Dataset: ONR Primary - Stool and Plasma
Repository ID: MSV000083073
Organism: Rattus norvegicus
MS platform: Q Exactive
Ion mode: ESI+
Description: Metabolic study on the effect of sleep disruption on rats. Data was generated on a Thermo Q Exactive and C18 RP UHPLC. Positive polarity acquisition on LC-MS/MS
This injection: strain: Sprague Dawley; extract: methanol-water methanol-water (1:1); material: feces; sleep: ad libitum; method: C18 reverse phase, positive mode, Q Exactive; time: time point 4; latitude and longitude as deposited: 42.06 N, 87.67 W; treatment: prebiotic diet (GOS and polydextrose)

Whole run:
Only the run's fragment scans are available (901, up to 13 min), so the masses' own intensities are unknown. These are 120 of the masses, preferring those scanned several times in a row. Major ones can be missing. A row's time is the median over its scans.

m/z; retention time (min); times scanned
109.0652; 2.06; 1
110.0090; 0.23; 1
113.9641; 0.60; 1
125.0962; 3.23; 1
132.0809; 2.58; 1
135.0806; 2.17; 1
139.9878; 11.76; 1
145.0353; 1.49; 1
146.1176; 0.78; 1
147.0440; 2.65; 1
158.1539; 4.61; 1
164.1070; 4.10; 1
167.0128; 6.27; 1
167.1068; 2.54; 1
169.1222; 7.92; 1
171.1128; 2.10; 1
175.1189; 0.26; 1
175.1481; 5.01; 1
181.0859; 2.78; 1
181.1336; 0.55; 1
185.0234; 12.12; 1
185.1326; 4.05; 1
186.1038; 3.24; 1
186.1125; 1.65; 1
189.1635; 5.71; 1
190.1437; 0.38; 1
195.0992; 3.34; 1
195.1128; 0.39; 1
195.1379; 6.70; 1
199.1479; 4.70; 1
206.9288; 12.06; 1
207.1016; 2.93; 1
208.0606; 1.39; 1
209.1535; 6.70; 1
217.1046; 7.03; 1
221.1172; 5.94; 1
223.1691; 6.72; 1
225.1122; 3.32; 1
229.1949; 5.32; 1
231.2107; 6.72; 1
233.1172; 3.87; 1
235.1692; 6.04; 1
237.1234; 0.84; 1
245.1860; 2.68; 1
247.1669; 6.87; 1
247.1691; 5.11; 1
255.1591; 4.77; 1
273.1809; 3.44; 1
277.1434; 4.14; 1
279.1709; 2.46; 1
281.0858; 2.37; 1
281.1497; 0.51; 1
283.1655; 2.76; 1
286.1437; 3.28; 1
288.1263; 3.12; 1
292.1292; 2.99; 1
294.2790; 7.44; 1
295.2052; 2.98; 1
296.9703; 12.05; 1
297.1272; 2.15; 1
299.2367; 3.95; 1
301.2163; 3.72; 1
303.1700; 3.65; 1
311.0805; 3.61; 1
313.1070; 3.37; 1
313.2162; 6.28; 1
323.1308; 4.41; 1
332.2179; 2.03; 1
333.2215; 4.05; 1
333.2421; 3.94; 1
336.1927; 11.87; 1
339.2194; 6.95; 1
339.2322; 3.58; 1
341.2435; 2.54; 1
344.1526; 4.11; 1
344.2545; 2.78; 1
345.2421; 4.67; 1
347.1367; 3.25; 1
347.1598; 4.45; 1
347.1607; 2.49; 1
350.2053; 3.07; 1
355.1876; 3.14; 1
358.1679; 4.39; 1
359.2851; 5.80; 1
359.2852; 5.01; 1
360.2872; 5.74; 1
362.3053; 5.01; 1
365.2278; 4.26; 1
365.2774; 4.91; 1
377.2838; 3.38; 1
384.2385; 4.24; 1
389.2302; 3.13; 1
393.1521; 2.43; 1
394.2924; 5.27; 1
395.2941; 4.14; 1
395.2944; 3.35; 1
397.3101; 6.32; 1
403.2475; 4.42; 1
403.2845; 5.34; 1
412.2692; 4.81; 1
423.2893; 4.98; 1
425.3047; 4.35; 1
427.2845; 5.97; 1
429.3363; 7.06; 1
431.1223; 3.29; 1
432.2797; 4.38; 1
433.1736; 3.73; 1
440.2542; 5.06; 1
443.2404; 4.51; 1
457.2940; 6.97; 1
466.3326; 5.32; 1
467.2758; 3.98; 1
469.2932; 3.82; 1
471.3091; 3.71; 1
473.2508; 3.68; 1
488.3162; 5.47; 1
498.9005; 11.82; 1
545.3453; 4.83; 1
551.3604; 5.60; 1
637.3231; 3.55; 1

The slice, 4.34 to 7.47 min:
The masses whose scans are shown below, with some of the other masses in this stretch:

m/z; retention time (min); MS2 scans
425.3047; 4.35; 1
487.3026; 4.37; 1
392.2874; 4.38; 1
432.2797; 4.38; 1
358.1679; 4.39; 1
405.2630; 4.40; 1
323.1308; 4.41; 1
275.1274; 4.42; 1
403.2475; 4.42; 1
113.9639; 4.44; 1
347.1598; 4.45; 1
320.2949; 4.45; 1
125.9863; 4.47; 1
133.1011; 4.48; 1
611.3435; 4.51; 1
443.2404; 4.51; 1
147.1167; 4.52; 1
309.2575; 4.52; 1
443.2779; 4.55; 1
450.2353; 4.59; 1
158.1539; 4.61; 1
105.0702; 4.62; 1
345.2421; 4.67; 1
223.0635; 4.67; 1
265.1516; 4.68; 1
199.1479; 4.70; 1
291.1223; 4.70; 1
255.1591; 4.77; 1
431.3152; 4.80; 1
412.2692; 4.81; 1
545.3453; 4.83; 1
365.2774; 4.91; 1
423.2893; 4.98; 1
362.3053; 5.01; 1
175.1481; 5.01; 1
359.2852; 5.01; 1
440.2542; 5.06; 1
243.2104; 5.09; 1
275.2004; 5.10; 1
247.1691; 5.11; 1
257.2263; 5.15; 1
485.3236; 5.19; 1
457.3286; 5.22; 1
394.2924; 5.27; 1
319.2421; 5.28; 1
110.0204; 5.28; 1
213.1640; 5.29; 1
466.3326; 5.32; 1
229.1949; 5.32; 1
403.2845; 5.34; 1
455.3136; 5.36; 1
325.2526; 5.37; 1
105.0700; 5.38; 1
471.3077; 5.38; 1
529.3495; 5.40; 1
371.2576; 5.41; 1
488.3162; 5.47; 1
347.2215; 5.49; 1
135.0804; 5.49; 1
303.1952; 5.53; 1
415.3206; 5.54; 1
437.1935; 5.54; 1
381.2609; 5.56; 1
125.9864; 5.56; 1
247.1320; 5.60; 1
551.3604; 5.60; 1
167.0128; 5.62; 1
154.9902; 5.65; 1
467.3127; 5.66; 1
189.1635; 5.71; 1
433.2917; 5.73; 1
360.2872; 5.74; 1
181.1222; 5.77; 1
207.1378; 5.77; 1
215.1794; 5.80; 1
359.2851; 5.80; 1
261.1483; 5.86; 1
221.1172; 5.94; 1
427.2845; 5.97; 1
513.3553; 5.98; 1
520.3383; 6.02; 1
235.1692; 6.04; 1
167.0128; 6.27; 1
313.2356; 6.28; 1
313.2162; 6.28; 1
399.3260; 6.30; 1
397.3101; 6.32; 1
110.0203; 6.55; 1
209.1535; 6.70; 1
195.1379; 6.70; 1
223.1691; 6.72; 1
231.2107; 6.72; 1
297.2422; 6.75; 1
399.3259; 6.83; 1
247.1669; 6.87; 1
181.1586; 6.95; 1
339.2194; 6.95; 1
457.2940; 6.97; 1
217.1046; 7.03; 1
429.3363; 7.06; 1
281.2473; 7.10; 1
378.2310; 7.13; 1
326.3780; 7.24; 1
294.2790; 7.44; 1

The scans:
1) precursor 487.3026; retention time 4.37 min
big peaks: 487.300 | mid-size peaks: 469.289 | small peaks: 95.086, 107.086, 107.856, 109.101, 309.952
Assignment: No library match. No confident formula. By mass alone: 109.101 C8H13+, 107.086 C8H11+, 95.086 C7H11+.

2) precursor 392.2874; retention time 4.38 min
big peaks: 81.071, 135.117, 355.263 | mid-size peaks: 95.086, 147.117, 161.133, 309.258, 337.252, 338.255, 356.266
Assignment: Composition C24H39O4+; not identified further. What was isolated is the M+1 isotope of that ion. Confidence 0.98.

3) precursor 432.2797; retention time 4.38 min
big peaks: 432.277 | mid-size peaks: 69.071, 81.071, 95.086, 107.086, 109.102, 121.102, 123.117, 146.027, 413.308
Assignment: Tentative composition C24H40NaO5+. What was isolated is the M+1 isotope of that ion. Confidence 0.69.

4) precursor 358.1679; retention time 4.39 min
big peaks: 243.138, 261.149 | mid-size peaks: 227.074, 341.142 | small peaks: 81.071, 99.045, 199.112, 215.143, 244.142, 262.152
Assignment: Composition C17H28NO5S+; not identified further. Confidence 0.97.
Fragment ions: 99.045 C5H7O2+; 199.112 C14H15O+; 215.143 C15H19O+; 227.074 C11H15O3S+ loss of C6H13NO2; 243.138 C16H19O2+; 261.149 C16H21O3+; 341.142 C17H25O5S+ loss of NH3

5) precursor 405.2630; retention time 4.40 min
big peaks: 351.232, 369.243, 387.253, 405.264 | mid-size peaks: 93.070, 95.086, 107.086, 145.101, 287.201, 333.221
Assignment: Ion C24H37O5+, likely [M+H]+ of C24H36O5; structure open. Confidence 0.84.
Fragment ions: 93.070 C7H9+; 95.086 C7H11+; 107.086 C8H11+; 145.101 C11H13+; 287.201 C19H27O2+ loss of C5H10O3; 351.232 C24H31O2+ loss of 3 H2O; 369.243 C24H33O3+ loss of 2 H2O; 387.253 C24H35O4+ loss of H2O; 405.264 C24H37O5+ (precursor)

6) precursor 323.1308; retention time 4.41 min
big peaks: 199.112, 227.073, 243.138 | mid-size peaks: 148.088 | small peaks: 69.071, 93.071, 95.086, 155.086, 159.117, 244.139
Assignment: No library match. Candidate ion formulas, none certain: C17H23O4S+, score 0.84. Top candidate: [M+H]+ of C17H22O4S. Assuming C17H23O4S+: assigned ions: 243.138 C16H19O2+, 227.073 C11H15O3S+, 199.112 C14H15O+, 159.117 C12H15+, 155.086 C12H11+, 95.086 C7H11+, 93.071 C7H9+, 69.071 C5H9+.

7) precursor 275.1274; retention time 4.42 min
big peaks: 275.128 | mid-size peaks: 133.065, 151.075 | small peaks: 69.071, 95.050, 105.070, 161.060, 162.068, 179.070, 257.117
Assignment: Composition C16H19O4+; not identified further. Confidence 0.99.
Fragment ions: 69.071 C5H9+; 95.050 C6H7O+ loss of C10H12O3; 105.070 C8H9+ loss of C8H10O4; 133.065 C9H9O+ loss of C7H10O3; 151.075 C9H11O2+ loss of C7H8O2; 161.060 C10H9O2+ loss of C6H10O2; 162.068 C10H10O2+•; 179.070 C10H11O3+ loss of C6H8O; 257.117 C16H17O3+ loss of H2O; 275.128 C16H19O4+ (precursor)

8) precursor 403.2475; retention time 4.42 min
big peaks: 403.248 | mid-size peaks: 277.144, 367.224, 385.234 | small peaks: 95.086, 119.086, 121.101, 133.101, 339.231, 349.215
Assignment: Composition C24H35O5+; not identified further. Confidence 1.00.
Fragment ions: 95.086 C7H11+; 119.086 C9H11+; 121.101 C9H13+; 133.101 C10H13+; 277.144 C16H21O4+ loss of C8H14O; 403.248 C24H35O5+ (precursor)

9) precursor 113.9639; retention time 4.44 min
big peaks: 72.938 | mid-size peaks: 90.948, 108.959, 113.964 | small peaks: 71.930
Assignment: Probably not a sample metabolite as such: iron adduct ion, FeC2H4NO+. Confidence 0.97.

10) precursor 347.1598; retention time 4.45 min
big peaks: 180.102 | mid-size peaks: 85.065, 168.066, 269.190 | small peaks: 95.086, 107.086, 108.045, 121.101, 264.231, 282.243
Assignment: Tentative composition C18H23N2O5+. This spectrum alone may not be enough to confirm it. Confidence 0.66.
Fragment ions: 85.065 C5H9O+; 95.086 C7H11+; 107.086 C8H11+; 108.045 C6H6NO+; 121.101 C9H13+; 168.066 C8H10NO3+ loss of C10H13NO2; 180.102 C10H14NO2+ loss of C8H9NO3

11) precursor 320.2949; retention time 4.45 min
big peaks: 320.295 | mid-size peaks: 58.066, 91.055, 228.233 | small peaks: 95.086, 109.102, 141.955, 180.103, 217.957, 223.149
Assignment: Ion C21H38NO+, likely [M]+ of C21H38NO; structure open. Confidence 0.89.
Fragment ions: 58.066 C3H8N+; 91.055 C7H7+; 95.086 C7H11+; 109.102 C8H13+; 228.233 C14H30NO+ loss of C7H8; 320.295 C21H38NO+ (precursor)
Possible structures for C21H38NO [M]+ (probability): 0.49 benzyl-(12-hydroxydodecyl)-dimethylazanium, C[N+](C)(CCCCCCCCCCCCO)Cc1ccccc1; 0.08 benzyl-(11-hydroxydodecyl)-dimethylazanium, CC(O)CCCCCCCCCC[N+](C)(C)Cc1ccccc1; 0.05 benzyl-(2-hydroxydodecyl)-dimethylazanium, CCCCCCCCCCC(O)C[N+](C)(C)Cc1ccccc1; 0.38 not listed

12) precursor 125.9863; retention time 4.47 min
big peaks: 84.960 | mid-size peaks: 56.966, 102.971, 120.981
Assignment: Probably not a sample metabolite as such: calcium adduct ion, CaC3H4NO2+. Confidence 0.65.

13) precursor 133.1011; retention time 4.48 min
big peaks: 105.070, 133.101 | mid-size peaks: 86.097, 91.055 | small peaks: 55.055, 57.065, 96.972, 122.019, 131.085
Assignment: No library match. No confident formula. Precursor loses C2H4 to 105.070, C3H6 to 91.055. By mass alone: 131.085 C10H11+, 105.070 C8H9+, 91.055 C7H7+. Often a marker: 91.055 (benzyl or tropylium); isomers are possible.

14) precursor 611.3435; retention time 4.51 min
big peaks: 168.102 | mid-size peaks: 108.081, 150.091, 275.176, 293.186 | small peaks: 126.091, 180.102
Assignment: Tentative composition C33H47N4O7+. Confidence 0.85.
Fragment ions: 108.081 C7H10N+; 126.091 C7H12NO+; 150.091 C9H12NO+; 168.102 C9H14NO2+; 180.102 C10H14NO2+; 275.176 C16H23N2O2+; 293.186 C16H25N2O3+

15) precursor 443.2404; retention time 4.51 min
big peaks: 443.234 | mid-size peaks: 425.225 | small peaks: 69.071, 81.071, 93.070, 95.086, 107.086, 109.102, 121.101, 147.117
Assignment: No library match. No confident formula. By mass alone: 147.117 C11H15+, 121.101 C9H13+, 109.102 C8H13+, 107.086 C8H11+, 95.086 C7H11+, 93.070 C7H9+, 81.071 C6H9+.

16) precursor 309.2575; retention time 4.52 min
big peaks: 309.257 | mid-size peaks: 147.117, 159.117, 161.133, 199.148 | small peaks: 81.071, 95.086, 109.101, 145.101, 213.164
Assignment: Tentative composition C23H33+. This spectrum alone may not be enough to confirm it. Confidence 0.56.
Fragment ions: 81.071 C6H9+; 95.086 C7H11+; 109.101 C8H13+; 145.101 C11H13+ loss of C12H20; 147.117 C11H15+ loss of C12H18; 159.117 C12H15+ loss of C11H18; 161.133 C12H17+ loss of C11H16; 199.148 C15H19+ loss of C8H14; 213.164 C16H21+ loss of C7H12; 309.257 C23H33+ (precursor)

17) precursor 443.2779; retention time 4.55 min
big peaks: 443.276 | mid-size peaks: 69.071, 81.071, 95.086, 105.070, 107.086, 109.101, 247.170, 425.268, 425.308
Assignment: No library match. No confident formula. Precursor loses H2O to 425.268. By mass alone: 109.101 C8H13+, 107.086 C8H11+, 105.070 C8H9+, 95.086 C7H11+, 81.071 C6H9+, 69.071 C5H9+.

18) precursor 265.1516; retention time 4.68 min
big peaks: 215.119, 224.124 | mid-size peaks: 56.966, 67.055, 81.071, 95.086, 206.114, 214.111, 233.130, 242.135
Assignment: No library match. No confident formula. By mass alone: 95.086 C7H11+, 81.071 C6H9+.

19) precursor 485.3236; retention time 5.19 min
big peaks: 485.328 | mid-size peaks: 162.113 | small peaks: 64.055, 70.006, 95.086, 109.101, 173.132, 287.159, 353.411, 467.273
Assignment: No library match. No confident formula. By mass alone: 162.113 C7H16NO3+, 109.101 C8H13+, 95.086 C7H11+.

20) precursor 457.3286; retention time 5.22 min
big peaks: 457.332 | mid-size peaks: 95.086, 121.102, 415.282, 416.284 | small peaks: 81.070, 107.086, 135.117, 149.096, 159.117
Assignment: Tentative composition C27H46NaO4+. Confidence 0.57.
Fragment ions: 81.070 C6H9+; 95.086 C7H11+; 107.086 C8H11+; 121.102 C9H13+; 135.117 C10H15+; 149.096 C10H13O+; 159.117 C12H15+; 415.282 C24H40NaO4+ loss of C3H6; 457.332 C27H46NaO4+ (precursor)

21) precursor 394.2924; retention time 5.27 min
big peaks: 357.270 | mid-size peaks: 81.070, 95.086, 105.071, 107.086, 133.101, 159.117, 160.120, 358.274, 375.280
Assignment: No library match. No confident formula. By mass alone: 159.117 C12H15+, 133.101 C10H13+, 107.086 C8H11+, 105.071 C8H9+, 95.086 C7H11+, 81.070 C6H9+.

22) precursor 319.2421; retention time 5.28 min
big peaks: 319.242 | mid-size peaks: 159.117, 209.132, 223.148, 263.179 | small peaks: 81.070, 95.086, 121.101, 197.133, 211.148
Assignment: Tentative composition C24H31+. Confidence 0.77.
Fragment ions: 81.070 C6H9+; 95.086 C7H11+; 121.101 C9H13+ loss of C15H18; 159.117 C12H15+ loss of C12H16; 197.133 C15H17+ loss of C9H14; 211.148 C16H19+ loss of C8H12; 223.148 C17H19+ loss of C7H12; 263.179 C20H23+ loss of C4H8; 319.242 C24H31+ (precursor)

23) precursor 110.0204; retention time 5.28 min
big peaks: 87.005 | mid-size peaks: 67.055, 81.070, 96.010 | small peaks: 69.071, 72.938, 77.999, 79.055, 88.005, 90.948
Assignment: Likely inorganic or metal-containing ion. A better scan would help confirm this. Confidence 0.89.

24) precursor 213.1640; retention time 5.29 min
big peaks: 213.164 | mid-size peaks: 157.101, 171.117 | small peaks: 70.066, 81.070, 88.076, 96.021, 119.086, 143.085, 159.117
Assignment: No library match. No confident formula. Precursor loses C3H6 to 171.117, C4H8 to 157.101. By mass alone: 171.117 C13H15+, 159.117 C12H15+, 143.085 C11H11+, 119.086 C9H11+, 81.070 C6H9+.

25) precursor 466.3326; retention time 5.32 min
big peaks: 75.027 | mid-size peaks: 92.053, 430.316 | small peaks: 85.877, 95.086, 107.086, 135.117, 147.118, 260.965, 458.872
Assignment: [M+H]+ of C27H47NO3S; a weak lead is CSCCNC(=O)CCC(C)C1CCC2C3C(O)CC4CC(O)CCC4(C)C3CCC12C or something close to it. Confidence 0.51. Likely class: Steroids and steroid derivatives.
Fragment ions: 75.027 C3H7S+; 92.053 C3H10NS+; 95.086 C7H11+; 107.086 C8H11+; 135.117 C10H15+; 147.118 C11H15+; 430.316 C27H44NOS+ loss of 2 H2O
Possible structures for C27H47NO3S [M+H]+ (probability): 0.19 CSCCNC(=O)CCC(C)C1CCC2C3C(O)CC4CC(O)CCC4(C)C3CCC12C; 0.08 CSCCNC(=O)CCC(C)C1CCC2C3CCC4CC(O)CCC4(C)C3CC(O)C12C; 0.05 CSCCNC(=O)CCC(C)C1CCC2C3CC(O)C4CC(O)CCC4(C)C3CCC12C (in silico); 0.68 not listed

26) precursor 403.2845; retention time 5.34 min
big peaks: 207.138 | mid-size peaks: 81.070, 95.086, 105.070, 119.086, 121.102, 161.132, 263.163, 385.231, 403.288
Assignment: Tentative composition C25H39O4+. This ion alone may not settle the call. Confidence 0.55.
Fragment ions: 81.070 C6H9+; 95.086 C7H11+; 105.070 C8H9+; 119.086 C9H11+; 121.102 C9H13+; 161.132 C12H17+; 207.138 C13H19O2+ loss of C12H20O2; 403.288 C25H39O4+ (precursor)

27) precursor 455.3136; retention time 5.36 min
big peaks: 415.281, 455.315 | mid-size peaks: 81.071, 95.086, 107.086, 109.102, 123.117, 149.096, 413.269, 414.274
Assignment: Tentative composition C29H43O4+. A better scan would help confirm this.

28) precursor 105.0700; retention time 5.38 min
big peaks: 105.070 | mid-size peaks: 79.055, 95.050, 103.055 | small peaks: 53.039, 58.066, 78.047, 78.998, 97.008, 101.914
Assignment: Composition C8H9+; not identified further.

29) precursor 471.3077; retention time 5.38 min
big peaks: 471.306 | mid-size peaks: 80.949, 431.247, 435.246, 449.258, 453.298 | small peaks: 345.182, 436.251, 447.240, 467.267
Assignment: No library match. No confident formula. Precursor loses H2O to 453.298.

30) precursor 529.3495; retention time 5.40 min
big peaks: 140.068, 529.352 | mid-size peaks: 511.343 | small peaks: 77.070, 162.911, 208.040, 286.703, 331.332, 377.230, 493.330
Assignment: Composition C30H50NaO6+; not identified further. A better scan would help confirm this.

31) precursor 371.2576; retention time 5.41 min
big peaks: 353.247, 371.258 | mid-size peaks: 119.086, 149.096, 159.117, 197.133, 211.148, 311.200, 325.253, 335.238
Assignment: Ion C24H35O3+, likely [M+H-2H2O]+ of C24H38O5; structure open. Confidence 0.75.
Fragment ions: 119.086 C9H11+; 149.096 C10H13O+; 159.117 C12H15+; 197.133 C15H17+ loss of C9H18O3; 211.148 C16H19+ loss of C8H16O3; 325.253 C23H33O+ loss of CH2O2; 335.238 C24H31O+ loss of 2 H2O; 371.258 C24H35O3+ (precursor)
Possible structures for C24H38O5 [M+H-2H2O]+ (probability): 0.12 CC(CCC(=O)O)C1CCC2C3C(=CC(O)C12C)C1(C)CCC(O)CC1CC3O; 0.10 CC(CCC(=O)O)C1CCC2C3C(=O)C(O)C4CC(O)CCC4(C)C3CCC12C; 0.03 CC(CCC(=O)O)C1CCC2C3C(O)C=C4CC(O)CCC4(C)C3C(O)CC12C; 0.75 not listed

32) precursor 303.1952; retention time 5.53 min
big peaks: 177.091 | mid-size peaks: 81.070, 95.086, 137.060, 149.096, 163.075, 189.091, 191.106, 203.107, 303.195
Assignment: Ion C19H27O3+, likely [M+H]+ of C19H26O3; structure open. Confidence 0.79.
Fragment ions: 81.070 C6H9+; 95.086 C7H11+; 137.060 C8H9O2+ loss of C11H18O; 149.096 C10H13O+ loss of C9H14O2; 163.075 C10H11O2+ loss of C9H16O; 177.091 C11H13O2+ loss of C8H14O; 189.091 C12H13O2+ loss of C7H14O; 191.106 C12H15O2+ loss of C7H12O; 203.107 C13H15O2+ loss of C6H12O; 303.195 C19H27O3+ (precursor)

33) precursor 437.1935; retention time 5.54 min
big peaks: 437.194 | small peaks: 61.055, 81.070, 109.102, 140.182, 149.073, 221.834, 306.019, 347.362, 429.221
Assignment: Composition C24H30NaO6+; not identified further. A better scan would help confirm this.

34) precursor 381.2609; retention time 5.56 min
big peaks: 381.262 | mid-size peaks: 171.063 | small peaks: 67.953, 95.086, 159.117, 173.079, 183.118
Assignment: Tentative composition C20H38NaO5+. A better scan would help confirm this. Confidence 0.74.
Fragment ions: 95.086 C7H11+; 159.117 C12H15+; 171.063 C6H12NaO4+; 173.079 C6H14NaO4+; 183.118 C14H15+; 381.262 C20H38NaO5+ (precursor)

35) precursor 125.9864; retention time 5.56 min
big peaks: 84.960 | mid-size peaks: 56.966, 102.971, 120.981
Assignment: Probably not a sample metabolite as such: calcium adduct ion, CaC3H4NO2+. Confidence 0.65.

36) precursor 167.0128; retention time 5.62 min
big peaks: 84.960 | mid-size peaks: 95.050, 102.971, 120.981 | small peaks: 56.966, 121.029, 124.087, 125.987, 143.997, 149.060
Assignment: Likely inorganic or metal-containing ion. Confidence 0.80.

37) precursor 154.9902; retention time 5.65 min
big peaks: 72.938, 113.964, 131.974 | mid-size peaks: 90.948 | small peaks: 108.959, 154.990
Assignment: Likely inorganic or metal-containing ion. Confidence 0.80.

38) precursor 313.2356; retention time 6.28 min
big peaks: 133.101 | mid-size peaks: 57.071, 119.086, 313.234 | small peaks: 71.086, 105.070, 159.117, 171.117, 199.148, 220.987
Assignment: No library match. No confident formula. By mass alone: 105.070 C8H9+.

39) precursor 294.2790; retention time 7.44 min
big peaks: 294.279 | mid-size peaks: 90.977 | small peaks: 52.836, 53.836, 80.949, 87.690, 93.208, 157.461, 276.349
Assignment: Composition C19H36NO+; not identified further. A better scan would help confirm this.

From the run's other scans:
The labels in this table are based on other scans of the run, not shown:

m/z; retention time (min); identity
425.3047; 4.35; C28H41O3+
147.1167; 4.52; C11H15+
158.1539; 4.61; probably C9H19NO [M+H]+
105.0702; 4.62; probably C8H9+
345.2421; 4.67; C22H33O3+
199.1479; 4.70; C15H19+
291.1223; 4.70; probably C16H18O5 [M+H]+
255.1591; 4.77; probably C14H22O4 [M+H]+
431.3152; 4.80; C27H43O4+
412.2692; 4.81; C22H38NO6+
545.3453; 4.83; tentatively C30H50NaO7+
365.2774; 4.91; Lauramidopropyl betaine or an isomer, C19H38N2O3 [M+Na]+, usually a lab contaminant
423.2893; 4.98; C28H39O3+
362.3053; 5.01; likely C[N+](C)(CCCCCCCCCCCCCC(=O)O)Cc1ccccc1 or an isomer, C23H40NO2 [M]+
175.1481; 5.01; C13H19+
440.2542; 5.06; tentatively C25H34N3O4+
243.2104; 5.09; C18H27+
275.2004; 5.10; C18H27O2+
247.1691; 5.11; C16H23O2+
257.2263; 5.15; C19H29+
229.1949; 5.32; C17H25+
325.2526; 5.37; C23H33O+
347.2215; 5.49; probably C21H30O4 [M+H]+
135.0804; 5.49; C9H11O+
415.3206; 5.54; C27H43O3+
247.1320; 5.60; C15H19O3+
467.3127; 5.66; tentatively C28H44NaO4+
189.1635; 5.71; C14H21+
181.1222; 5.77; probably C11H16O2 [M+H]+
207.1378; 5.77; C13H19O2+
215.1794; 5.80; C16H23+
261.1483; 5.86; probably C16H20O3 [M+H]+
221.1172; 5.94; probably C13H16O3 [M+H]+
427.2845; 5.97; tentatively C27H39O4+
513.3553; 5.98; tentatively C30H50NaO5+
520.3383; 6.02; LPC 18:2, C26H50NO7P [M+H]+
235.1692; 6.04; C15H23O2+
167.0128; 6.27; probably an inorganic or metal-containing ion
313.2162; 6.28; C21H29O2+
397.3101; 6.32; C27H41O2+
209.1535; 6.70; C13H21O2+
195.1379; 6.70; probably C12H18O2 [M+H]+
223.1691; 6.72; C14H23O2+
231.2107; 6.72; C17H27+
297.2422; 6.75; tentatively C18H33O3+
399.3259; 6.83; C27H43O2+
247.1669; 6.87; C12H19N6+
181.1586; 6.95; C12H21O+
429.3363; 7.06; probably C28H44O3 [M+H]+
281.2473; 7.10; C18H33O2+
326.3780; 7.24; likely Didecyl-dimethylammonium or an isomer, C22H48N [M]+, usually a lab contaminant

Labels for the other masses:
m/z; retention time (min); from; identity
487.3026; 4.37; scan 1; unknown
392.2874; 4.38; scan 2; perhaps an isotope peak of C24H39O4+
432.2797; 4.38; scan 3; perhaps an isotope peak of C24H40NaO5+
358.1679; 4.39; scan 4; C17H28NO5S+
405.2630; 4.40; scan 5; probably C24H36O5 [M+H]+
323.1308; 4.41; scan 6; unknown
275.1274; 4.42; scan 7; C16H19O4+
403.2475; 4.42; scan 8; C24H35O5+
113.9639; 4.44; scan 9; probably an iron adduct ion
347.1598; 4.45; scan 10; tentatively C18H23N2O5+
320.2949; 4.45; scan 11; probably C21H38NO [M]+
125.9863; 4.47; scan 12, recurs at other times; probably a calcium adduct ion (perhaps background, or a peak's tail)
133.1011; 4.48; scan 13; unknown
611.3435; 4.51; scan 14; tentatively C33H47N4O7+
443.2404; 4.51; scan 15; unknown
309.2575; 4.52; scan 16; tentatively C23H33+
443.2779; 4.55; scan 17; unknown
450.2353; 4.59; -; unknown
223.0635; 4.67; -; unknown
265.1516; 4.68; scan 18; unknown
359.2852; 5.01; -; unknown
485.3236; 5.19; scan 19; unknown
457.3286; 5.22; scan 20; tentatively C27H46NaO4+
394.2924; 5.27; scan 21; unknown
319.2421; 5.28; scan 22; tentatively C24H31+
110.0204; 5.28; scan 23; probably an inorganic or metal-containing ion
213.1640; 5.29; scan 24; unknown
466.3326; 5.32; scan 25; tentatively CSCCNC(=O)CCC(C)C1CCC2C3C(O)CC4CC(O)CCC4(C)C3CCC12C or an isomer, C27H47NO3S [M+H]+
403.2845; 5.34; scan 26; tentatively C25H39O4+
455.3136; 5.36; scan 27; tentatively C29H43O4+
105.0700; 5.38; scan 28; probably C8H9+
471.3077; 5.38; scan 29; unknown
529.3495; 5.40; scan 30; probably C30H50NaO6+
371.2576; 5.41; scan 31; probably C24H38O5 [M+H-2H2O]+
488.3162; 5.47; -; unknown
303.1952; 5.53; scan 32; probably C19H26O3 [M+H]+
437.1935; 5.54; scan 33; probably C24H30NaO6+
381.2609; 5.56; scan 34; tentatively C20H38NaO5+
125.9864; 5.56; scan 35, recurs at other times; probably a calcium adduct ion (perhaps background, or a peak's tail)
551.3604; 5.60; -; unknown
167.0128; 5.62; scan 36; probably an inorganic or metal-containing ion
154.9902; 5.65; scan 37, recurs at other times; probably an inorganic or metal-containing ion (perhaps background, or a peak's tail)
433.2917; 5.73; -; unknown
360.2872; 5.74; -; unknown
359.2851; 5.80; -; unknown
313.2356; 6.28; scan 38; unknown
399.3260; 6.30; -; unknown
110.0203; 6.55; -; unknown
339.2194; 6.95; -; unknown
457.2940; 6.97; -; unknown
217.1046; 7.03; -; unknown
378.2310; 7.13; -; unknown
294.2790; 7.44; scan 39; probably C19H36NO+